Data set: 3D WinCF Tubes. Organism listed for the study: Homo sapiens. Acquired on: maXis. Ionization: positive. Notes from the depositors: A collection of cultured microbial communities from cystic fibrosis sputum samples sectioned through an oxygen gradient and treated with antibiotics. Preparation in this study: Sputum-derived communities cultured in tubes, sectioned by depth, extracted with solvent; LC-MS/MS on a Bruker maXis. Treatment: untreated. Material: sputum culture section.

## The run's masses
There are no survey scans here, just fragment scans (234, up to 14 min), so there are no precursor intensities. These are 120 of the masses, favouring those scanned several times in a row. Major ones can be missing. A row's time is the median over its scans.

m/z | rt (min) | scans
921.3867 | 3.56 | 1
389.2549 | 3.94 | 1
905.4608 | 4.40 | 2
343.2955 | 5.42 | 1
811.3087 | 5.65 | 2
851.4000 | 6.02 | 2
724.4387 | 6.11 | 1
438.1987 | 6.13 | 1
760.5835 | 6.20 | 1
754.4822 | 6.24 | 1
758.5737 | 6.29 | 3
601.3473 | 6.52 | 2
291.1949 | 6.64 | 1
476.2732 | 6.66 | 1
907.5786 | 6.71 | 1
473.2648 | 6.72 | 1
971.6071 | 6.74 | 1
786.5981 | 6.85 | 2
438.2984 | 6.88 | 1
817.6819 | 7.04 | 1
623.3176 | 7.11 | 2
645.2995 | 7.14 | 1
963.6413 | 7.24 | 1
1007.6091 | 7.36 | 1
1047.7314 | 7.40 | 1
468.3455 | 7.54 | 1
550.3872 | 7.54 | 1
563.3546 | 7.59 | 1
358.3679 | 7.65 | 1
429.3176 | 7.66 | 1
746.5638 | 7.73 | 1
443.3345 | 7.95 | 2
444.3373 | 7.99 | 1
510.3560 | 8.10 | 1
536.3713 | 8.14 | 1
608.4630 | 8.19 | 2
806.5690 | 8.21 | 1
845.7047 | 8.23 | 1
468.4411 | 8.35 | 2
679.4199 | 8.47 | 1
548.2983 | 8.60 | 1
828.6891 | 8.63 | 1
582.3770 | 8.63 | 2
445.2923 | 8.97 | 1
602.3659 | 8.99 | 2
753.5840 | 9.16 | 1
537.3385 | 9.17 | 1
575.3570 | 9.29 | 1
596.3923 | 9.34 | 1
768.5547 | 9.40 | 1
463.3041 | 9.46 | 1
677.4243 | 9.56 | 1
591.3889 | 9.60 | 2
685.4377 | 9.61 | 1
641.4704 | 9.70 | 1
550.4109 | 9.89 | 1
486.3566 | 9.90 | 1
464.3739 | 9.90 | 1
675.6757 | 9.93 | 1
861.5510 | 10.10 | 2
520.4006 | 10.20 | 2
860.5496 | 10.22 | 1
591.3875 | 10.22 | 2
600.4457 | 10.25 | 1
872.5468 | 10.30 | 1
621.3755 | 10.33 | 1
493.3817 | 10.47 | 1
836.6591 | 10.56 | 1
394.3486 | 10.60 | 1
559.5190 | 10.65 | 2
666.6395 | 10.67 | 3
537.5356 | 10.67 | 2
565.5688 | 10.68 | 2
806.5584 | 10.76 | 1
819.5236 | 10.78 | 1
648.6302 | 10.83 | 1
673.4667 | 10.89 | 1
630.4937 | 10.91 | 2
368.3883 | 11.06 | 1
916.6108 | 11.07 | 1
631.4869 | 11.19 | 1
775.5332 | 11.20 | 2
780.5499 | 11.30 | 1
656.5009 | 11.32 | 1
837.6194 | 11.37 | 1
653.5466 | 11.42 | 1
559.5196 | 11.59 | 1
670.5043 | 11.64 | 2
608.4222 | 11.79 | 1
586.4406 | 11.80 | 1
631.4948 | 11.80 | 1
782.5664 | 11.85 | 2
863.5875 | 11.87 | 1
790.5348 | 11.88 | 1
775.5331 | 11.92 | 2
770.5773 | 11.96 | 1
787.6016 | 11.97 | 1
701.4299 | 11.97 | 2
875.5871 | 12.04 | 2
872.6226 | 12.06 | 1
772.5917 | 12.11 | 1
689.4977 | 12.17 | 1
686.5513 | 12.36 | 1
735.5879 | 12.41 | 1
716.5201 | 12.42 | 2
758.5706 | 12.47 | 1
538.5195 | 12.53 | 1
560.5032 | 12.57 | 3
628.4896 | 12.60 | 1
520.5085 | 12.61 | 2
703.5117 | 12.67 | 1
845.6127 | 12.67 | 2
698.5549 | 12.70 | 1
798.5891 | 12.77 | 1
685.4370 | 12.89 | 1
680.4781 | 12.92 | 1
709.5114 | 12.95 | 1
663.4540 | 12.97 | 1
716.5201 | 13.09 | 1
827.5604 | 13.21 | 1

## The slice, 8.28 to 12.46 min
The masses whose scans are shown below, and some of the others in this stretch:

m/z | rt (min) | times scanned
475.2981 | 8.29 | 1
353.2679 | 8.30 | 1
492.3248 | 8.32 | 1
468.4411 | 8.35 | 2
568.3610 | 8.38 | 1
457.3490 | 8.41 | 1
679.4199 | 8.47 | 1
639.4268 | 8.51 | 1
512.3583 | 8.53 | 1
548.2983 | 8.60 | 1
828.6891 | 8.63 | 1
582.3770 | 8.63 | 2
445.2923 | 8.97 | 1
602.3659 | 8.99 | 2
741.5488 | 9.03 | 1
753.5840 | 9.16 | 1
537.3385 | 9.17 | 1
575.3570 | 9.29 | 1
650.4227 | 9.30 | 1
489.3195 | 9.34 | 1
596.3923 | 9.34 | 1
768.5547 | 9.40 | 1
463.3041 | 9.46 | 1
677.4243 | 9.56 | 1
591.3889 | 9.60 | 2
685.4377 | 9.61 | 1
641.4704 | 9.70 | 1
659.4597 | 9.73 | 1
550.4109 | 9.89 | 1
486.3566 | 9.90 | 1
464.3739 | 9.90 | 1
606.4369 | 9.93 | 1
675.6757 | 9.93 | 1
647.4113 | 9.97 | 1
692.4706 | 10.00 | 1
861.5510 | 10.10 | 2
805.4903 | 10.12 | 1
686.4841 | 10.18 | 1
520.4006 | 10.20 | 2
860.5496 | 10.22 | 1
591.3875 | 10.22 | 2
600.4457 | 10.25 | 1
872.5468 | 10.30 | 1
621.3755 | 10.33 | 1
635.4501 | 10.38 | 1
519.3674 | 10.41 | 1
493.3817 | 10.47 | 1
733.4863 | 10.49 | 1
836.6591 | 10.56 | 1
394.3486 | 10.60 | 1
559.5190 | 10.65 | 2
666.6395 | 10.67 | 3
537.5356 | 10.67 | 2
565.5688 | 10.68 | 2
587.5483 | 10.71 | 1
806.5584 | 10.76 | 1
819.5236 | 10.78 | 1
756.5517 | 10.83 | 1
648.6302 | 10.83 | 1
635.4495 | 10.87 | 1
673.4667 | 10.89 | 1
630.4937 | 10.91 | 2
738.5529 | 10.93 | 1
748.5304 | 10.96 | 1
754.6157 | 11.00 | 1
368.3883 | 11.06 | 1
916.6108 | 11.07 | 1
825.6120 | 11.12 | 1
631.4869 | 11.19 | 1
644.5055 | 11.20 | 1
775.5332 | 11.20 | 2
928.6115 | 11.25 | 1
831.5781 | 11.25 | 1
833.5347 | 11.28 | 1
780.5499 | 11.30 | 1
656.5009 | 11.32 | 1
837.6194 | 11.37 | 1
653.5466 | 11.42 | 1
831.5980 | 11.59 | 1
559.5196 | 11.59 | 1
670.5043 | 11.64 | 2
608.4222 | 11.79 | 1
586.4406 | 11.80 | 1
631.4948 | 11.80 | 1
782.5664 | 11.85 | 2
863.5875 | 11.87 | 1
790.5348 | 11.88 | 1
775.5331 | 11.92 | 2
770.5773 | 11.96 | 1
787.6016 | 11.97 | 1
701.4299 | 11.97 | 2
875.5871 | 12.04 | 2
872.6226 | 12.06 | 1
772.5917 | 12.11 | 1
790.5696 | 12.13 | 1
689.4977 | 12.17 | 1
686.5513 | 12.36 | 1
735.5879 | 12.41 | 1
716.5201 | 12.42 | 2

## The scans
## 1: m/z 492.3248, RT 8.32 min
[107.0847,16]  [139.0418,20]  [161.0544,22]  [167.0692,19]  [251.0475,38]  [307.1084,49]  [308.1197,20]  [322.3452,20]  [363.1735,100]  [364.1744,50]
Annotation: The ion is C28H47NO4P+. A better scan would help confirm this.

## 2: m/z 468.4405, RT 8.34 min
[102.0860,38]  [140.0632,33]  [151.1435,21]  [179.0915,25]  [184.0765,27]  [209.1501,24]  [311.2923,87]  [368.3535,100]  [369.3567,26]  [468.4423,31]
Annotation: Tentative composition C29H58NO3+. Some main peaks are unassigned, so the spectrum may be mixed.

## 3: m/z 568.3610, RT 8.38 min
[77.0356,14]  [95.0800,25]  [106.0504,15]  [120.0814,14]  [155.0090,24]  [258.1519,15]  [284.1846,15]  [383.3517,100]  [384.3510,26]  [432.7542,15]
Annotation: A weak lead: PS O-21:0, C27H54NO9P, [M+H]+. (p = 0.57).
Peak formulas, by exact mass:
- 106.0504: C3H8NO3+
- 120.0814: C8H10N+
- 155.0090: C3H8O5P+
- 284.1846: C15H26NO4+
- 383.3517: C24H47O3+

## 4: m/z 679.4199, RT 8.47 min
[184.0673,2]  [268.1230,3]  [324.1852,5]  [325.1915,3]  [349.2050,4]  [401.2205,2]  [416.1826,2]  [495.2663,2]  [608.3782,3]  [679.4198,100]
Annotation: Tentative composition C39H60NaO8+. This ion alone may not settle the call.

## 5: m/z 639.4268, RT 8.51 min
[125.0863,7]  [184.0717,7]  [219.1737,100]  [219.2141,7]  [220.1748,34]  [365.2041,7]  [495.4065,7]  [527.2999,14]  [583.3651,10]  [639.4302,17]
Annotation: Tentative composition C39H59O7+. This ion alone may not settle the call. (p = 0.61).
Peak formulas, by exact mass:
- 219.1737: C15H23O+
- 527.2999: C31H43O7+
- 583.3651: C35H51O7+ loss of C4H8
- 639.4302: C39H59O7+ (precursor)

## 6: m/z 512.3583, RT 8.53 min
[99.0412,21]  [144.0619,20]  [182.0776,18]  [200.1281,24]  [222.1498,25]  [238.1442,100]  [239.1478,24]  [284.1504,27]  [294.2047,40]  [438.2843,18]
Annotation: No confident match or formula.

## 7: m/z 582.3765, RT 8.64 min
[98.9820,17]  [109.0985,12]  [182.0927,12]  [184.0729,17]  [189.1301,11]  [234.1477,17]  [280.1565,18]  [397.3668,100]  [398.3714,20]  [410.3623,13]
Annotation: Tentative composition C28H57NO9P+. (p = 0.67). Likely class: Glycerophospholipids.
Peak formulas, by exact mass:
- 182.0927: C6H17NO3P+
- 234.1477: C14H20NO2+
- 397.3668: C25H49O3+
- 410.3623: C25H48NO3+

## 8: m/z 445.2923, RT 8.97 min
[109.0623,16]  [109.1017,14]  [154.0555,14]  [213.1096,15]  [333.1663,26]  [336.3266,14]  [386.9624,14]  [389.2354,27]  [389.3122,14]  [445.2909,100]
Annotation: Tentative composition C25H42NaO5+. This ion alone may not settle the call.

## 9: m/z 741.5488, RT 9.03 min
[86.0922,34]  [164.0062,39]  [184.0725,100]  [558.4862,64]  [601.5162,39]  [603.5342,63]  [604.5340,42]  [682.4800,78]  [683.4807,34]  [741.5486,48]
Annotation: Tentative composition C39H79N2NaO7P+. A better scan would help confirm this. (p = 0.71).
Peak formulas, by exact mass:
- 682.4800: C36H70NNaO7P+ loss of C3H9N
- 741.5486: C39H79N2NaO7P+ (precursor)

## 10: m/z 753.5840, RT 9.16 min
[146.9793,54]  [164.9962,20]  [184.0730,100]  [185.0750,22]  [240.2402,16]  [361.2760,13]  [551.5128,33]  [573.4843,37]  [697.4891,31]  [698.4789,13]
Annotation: Tentative composition C43H82N2O6P+. A better scan would help confirm this.

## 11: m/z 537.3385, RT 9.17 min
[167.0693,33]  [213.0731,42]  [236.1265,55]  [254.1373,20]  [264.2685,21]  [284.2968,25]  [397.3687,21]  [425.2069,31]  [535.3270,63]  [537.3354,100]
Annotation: Tentative composition C28H50NaO8+. This spectrum alone may not be enough to confirm it.

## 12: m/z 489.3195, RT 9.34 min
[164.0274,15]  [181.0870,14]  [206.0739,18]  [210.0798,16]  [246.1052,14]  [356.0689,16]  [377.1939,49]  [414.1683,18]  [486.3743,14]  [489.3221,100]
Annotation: Unknown.

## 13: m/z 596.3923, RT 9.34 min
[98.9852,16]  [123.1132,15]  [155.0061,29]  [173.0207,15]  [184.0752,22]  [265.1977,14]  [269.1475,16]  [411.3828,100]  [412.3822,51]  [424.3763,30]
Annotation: Likely the lipid LPS 23:0 (C29H58NO9P, [M+H]+). (p = 0.83).
Peak formulas, by exact mass:
- 98.9852: H4O4P+
- 173.0207: C3H10O6P+
- 265.1977: C13H29O5+
- 411.3828: C26H51O3+
- 424.3763: C26H50NO3+

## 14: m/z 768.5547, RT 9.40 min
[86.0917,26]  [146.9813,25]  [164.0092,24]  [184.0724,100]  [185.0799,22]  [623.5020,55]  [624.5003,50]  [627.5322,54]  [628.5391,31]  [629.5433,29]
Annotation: Tentative composition C43H79NO8P+. (p = 0.74). Likely class: Glycerophospholipids.
Peak formulas, by exact mass:
- 164.0092: C4H7NO4P+
- 185.0799: C9H13O4+
- 627.5322: C41H71O4+
- 628.5391: C37H75NO4P+

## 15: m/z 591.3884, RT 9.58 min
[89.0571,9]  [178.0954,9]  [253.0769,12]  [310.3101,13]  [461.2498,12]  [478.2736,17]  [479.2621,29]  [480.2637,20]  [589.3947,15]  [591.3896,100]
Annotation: Tentative composition C34H55O8+. A better scan would help confirm this.

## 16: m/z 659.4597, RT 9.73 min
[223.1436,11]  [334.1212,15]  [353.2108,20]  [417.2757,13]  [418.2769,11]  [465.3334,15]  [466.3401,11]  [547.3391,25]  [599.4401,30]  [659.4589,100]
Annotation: Ion C36H64N2NaO7+, likely [M+Na]+ of C36H64N2O7; structure open. A better scan would help confirm this. (p = 0.83).
Peak formulas, by exact mass:
- 353.2108: C23H29O3+
- 417.2757: C24H37N2O4+
- 659.4589: C36H64N2NaO7+ (precursor)

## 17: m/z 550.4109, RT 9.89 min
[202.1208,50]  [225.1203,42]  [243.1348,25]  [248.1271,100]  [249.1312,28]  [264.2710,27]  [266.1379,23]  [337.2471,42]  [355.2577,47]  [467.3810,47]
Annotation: Tentative composition C32H56NO6+.

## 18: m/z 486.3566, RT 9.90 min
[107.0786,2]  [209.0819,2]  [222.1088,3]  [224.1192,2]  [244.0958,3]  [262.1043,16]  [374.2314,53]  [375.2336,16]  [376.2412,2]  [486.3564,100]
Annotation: Tentative composition C28H49NNaO4+. This ion alone may not settle the call. (p = 0.72).
Peak formulas, by exact mass:
- 209.0819: C11H13O4+
- 222.1088: C10H17NNaO3+
- 374.2314: C20H33NNaO4+
- 486.3564: C28H49NNaO4+ (precursor)

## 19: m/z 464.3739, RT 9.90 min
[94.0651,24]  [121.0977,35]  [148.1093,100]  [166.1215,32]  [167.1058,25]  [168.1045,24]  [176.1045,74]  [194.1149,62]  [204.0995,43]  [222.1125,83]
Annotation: Tentative composition C28H50NO4+. (p = 0.57).
Peak formulas, by exact mass:
- 166.1215: C10H16NO+
- 167.1058: C10H15O2+
- 204.0995: C12H14NO2+
- 222.1125: C12H16NO3+

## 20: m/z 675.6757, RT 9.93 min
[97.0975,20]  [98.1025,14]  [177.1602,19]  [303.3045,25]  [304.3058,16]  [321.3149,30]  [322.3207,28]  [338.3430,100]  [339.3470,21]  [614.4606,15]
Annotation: Tentative composition C44H87N2O2+. A better scan would help confirm this. (p = 0.89).
Peak formulas, by exact mass:
- 177.1602: C8H21N2O2+
- 303.3045: C22H39+
- 321.3149: C22H41O+
- 338.3430: C22H44NO+

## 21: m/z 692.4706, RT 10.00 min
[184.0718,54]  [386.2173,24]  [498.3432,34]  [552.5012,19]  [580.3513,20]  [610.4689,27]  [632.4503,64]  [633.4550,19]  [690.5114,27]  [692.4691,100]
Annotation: Neutral losses: C2H4O2 to 632.4503.

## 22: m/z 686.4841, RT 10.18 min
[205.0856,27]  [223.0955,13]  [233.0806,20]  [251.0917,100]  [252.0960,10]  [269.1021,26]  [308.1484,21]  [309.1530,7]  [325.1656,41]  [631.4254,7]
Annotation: Tentative composition C37H68NO10+. This ion alone may not settle the call. (p = 0.64).
Peak formulas, by exact mass:
- 205.0856: C12H13O3+
- 223.0955: C12H15O4+
- 233.0806: C13H13O4+
- 251.0917: C13H15O5+
- 269.1021: C13H17O6+
- 308.1484: C16H22NO5+

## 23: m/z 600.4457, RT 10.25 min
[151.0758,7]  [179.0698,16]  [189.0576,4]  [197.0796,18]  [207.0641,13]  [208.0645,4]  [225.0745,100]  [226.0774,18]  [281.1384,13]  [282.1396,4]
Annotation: Ion C33H62NO8+, likely [M+NH4]+ of C33H58O8; structure open. (p = 0.79). Likely class: Carboxylic acids and derivatives.
Peak formulas, by exact mass:
- 151.0758: C9H11O2+
- 179.0698: C10H11O3+
- 197.0796: C10H13O4+
- 207.0641: C11H11O4+
- 225.0745: C11H13O5+
- 281.1384: C15H21O5+

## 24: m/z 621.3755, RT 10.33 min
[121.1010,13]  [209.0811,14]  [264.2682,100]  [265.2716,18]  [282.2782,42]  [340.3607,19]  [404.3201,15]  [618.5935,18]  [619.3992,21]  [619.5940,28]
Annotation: Appears at about the same time as scan 23, and the two masses fit one molecule, C33H58O8, as [M+NH4]+ there and [M+K]+ here. That would make the ion C33H58KO8+.

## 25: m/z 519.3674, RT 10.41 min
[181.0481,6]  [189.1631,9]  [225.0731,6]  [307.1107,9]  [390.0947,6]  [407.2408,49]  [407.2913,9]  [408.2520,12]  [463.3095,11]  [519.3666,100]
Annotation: Tentative composition C29H52NaO6+. A better scan would help confirm this.

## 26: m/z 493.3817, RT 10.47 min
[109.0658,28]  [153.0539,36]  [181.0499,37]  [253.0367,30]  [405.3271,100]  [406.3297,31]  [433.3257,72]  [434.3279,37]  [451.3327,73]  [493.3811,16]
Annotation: Neutral losses: C3H6 to 451.3327. Fragments with one fitting formula: 109.0658 C7H9O+.

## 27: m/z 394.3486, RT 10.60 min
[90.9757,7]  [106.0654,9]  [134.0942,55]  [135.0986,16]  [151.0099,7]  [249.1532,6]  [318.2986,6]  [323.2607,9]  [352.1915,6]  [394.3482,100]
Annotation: Tentative composition C28H44N+.

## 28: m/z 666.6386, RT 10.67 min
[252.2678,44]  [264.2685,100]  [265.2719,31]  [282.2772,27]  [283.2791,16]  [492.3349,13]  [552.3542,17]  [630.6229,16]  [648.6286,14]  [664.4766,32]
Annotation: Likely the lipid Cer 42:1;O3 (C42H83NO4, [M+H]+).

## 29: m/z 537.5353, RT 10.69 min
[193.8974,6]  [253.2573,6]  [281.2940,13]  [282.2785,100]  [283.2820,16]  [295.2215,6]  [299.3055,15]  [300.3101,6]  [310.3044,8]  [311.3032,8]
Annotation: Tentative composition C34H69N2O2+. (p = 0.54).
Peak formulas, by exact mass:
- 281.2940: C18H37N2+
- 282.2785: C18H36NO+
- 299.3055: C18H39N2O+
- 311.3032: C19H39N2O+
Possible structures for C34H68N2O2 [M+H]+ (probability):
- N-[2-(hexadecanoylamino)ethyl]hexadecanamide, CCCCCCCCCCCCCCCC(=O)NCCNC(=O)CCCCCCCCCCCCCCC: 29%
- other: 71%

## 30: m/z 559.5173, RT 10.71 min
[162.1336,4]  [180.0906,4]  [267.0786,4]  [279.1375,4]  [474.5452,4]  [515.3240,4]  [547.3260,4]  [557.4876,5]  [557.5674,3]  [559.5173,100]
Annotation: Tentative composition C34H68N2NaO2+. This ion alone may not settle the call.

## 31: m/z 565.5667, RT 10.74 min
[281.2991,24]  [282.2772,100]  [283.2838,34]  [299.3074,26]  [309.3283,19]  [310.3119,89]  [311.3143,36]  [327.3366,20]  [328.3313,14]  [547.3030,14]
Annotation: Tentative composition C36H73N2O2+. (p = 0.57).
Peak formulas, by exact mass:
- 282.2772: C18H36NO+
- 310.3119: C20H40NO+
- 327.3366: C20H43N2O+
Possible structures for C36H72N2O2 [M+H]+ (probability):
- N-[2-(hexadecanoylamino)ethyl]octadecanamide, CCCCCCCCCCCCCCCCCC(=O)NCCNC(=O)CCCCCCCCCCCCCCC: 29%
- N-[4-(hexadecanoylamino)butyl]hexadecanamide, CCCCCCCCCCCCCCCC(=O)NCCCCNC(=O)CCCCCCCCCCCCCCC: 5%
- other: 66%

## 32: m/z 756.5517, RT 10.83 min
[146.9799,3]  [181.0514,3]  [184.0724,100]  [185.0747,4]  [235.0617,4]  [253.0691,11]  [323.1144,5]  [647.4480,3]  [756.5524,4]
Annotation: Ion C42H79NO8P+, likely [M+H]+ of C42H78NO8P; structure open. (p = 0.93) Likely class: Glycerophospholipids.

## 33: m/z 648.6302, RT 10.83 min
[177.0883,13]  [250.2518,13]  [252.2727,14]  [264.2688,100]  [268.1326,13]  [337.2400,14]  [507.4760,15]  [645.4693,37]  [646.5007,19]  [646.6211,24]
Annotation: Tentative composition C42H82NO3+.

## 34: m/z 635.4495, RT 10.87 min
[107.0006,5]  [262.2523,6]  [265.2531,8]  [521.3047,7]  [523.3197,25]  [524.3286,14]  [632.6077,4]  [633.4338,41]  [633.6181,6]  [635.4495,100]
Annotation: Tentative composition C35H64NaO8+. This ion alone may not settle the call.

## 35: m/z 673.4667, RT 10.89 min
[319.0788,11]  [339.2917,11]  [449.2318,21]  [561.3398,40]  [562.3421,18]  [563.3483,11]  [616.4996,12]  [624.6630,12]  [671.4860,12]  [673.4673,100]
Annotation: Tentative composition C40H65O8+.

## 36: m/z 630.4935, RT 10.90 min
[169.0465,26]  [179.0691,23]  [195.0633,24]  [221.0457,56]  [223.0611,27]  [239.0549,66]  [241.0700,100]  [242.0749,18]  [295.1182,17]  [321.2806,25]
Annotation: Tentative composition C35H68NO8+.

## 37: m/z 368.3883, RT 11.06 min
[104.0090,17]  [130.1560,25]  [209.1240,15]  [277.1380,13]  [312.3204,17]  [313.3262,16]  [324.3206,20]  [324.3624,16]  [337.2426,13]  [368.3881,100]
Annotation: Tentative composition C24H50NO+. A better scan would help confirm this. Some main peaks are unassigned, so the spectrum may be mixed.

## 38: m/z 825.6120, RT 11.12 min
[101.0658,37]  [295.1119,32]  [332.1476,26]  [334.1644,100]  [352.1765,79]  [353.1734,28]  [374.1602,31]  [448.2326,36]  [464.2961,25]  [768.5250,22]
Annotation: A weak lead: PC O-38:6;O, C46H82NO8P, [M+NH4]+. (p = 0.57).
Peak formulas, by exact mass:
- 334.1644: C18H24NO5+

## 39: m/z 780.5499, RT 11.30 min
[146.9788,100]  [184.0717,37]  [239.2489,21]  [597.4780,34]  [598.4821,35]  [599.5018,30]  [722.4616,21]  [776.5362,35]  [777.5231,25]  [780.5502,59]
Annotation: Tentative composition C42H80NNaO8P+.

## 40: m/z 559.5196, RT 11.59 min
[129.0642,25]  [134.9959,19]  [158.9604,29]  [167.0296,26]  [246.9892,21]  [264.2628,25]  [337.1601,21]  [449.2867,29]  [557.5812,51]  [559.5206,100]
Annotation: Tentative composition C34H68N2NaO2+. This ion alone may not settle the call. Some main peaks are unassigned, so the spectrum may be mixed.

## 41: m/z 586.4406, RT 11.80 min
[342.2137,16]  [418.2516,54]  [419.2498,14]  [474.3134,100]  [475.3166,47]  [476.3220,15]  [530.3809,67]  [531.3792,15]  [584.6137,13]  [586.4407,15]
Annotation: Tentative composition C38H56N3O2+. A better scan would help confirm this. (p = 0.72).
Peak formulas, by exact mass:
- 342.2137: C20H28N3O2+
- 474.3134: C30H40N3O2+
- 586.4407: C38H56N3O2+ (precursor)

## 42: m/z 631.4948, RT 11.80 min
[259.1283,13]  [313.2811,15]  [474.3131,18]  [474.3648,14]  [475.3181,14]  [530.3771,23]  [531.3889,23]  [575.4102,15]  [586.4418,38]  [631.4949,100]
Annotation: Tentative composition C39H67O6+. A better scan would help confirm this. Some main peaks are unassigned, so the spectrum may be mixed.

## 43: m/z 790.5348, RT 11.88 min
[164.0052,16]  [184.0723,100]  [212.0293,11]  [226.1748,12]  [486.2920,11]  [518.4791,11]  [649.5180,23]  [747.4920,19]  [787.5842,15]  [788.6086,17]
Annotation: Tentative composition C45H77NO8P+. (p = 0.74).
Peak formulas, by exact mass:
- 212.0293: C5H11NO6P+
- 486.2920: C25H45NO6P+
- 649.5180: C43H69O4+
- 747.4920: C43H72O8P+ loss of C2H5N

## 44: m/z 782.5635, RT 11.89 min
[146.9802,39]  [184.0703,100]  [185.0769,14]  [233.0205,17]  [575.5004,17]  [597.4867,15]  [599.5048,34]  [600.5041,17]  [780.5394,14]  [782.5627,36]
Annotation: Tentative composition C44H81NO8P+. A better scan would help confirm this.

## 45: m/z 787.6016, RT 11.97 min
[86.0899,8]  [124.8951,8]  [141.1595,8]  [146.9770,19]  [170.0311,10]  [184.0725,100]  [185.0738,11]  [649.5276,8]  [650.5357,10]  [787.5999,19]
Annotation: Tentative composition C43H84N2O8P+. A better scan would help confirm this. (p = 0.86)

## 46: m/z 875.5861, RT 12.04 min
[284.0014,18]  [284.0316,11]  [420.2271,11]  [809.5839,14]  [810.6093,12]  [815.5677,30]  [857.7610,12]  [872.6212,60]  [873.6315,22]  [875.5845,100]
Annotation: Neutral losses: C2H4O2 to 815.5677.

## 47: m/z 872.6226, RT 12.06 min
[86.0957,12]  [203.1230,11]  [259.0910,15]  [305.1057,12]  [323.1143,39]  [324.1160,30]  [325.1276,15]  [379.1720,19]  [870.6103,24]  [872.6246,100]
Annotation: Fragments with one fitting formula: 86.0957 C5H12N+. Often a marker: 86.0957 (leucine or isoleucine immonium); isomers are possible.

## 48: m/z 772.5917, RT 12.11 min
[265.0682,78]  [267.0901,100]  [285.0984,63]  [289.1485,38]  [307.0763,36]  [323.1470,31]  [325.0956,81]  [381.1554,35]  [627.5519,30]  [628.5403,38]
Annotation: Tentative composition C43H83NO8P+. A better scan would help confirm this.

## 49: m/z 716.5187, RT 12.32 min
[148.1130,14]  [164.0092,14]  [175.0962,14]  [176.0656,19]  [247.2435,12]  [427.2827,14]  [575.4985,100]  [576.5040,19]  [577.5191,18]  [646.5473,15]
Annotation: Tentative composition C39H75NO8P+. (p = 0.57). Likely class: Glycerophospholipids.
Peak formulas, by exact mass:
- 164.0092: C4H7NO4P+
- 175.0962: C8H15O4+
- 427.2827: C20H44O7P+
- 575.4985: C37H67O4+
- 577.5191: C37H69O4+

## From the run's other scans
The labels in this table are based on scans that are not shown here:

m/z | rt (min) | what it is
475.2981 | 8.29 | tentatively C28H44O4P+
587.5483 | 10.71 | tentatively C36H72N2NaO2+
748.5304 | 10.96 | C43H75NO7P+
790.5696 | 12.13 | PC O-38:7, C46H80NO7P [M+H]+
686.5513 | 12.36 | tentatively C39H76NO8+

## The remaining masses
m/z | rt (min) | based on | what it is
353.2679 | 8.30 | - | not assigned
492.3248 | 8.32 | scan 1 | probably C28H47NO4P+
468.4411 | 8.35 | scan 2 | tentatively C29H58NO3+ (the spectrum may be mixed)
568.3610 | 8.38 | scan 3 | tentatively PS O-21:0, C27H54NO9P [M+H]+
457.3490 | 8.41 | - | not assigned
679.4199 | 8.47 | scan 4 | tentatively C39H60NaO8+
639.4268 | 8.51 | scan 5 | tentatively C39H59O7+
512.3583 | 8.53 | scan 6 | not assigned
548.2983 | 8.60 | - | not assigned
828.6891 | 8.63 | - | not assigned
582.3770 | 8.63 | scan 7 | tentatively C28H57NO9P+
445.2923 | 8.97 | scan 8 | tentatively C25H42NaO5+
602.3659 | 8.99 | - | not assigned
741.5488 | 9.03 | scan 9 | tentatively C39H79N2NaO7P+
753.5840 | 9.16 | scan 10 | tentatively C43H82N2O6P+
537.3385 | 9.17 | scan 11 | tentatively C28H50NaO8+
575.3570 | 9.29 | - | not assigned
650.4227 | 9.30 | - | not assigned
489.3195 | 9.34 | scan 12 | not assigned
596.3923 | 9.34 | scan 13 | likely LPS 23:0, C29H58NO9P [M+H]+
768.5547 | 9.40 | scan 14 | tentatively C43H79NO8P+
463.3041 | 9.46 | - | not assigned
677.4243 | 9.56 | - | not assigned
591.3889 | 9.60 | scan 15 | tentatively C34H55O8+
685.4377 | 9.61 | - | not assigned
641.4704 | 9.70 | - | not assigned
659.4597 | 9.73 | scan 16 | probably C36H64N2O7 [M+Na]+
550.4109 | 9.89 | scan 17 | tentatively C32H56NO6+
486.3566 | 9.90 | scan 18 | tentatively C28H49NNaO4+
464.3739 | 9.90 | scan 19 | tentatively C28H50NO4+
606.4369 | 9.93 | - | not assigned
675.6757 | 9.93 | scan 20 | tentatively C44H87N2O2+
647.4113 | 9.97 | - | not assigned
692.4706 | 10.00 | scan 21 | not assigned
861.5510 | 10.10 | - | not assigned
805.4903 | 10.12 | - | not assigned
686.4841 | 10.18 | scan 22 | tentatively C37H68NO10+
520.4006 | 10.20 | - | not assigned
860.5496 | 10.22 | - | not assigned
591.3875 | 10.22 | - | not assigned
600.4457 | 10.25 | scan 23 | probably C33H58O8 [M+NH4]+
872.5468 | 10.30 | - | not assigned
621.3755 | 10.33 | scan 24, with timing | probably [M+K]+ of the molecule that gives 600.4457 (C33H58O8)
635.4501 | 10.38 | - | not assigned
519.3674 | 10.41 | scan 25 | tentatively C29H52NaO6+
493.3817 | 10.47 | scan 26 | not assigned
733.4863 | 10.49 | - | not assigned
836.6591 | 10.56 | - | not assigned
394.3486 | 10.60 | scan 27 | tentatively C28H44N+
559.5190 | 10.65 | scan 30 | tentatively C34H68N2NaO2+
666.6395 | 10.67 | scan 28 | likely Cer 42:1;O3, C42H83NO4 [M+H]+
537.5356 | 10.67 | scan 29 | tentatively C34H69N2O2+
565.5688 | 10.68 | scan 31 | tentatively C36H73N2O2+
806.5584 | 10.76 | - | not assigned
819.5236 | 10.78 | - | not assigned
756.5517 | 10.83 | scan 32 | probably C42H78NO8P [M+H]+
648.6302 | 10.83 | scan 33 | tentatively C42H82NO3+
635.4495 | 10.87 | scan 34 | tentatively C35H64NaO8+
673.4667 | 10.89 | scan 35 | tentatively C40H65O8+
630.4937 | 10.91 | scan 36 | tentatively C35H68NO8+
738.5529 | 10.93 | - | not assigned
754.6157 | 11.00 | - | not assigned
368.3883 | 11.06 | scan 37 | tentatively C24H50NO+ (the spectrum may be mixed)
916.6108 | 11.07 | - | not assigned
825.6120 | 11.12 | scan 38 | tentatively PC O-38:6;O, C46H82NO8P [M+NH4]+
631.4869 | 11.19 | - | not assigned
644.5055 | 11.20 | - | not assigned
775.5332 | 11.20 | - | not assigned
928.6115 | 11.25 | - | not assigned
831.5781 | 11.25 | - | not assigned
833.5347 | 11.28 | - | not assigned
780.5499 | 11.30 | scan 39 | tentatively C42H80NNaO8P+
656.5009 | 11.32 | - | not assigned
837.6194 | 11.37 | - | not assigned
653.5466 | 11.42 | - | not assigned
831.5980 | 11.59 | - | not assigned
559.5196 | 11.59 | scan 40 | tentatively C34H68N2NaO2+ (the spectrum may be mixed)
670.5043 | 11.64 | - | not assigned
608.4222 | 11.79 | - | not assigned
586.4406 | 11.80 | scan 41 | tentatively C38H56N3O2+
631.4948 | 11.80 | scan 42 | tentatively C39H67O6+ (the spectrum may be mixed)
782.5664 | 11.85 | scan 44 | tentatively C44H81NO8P+
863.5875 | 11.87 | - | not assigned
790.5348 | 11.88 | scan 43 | tentatively C45H77NO8P+
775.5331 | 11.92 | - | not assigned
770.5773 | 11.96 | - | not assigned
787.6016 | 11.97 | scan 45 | tentatively C43H84N2O8P+
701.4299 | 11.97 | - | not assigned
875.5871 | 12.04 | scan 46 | not assigned
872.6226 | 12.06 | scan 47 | not assigned
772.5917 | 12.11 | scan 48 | tentatively C43H83NO8P+
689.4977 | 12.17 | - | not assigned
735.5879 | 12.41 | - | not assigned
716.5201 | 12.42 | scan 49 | tentatively C39H75NO8P+

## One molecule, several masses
- At 10.25 min, 2 masses probably come from one molecule, C33H58O8: 600.4457 [M+NH4]+ and 621.3755 [M+K]+.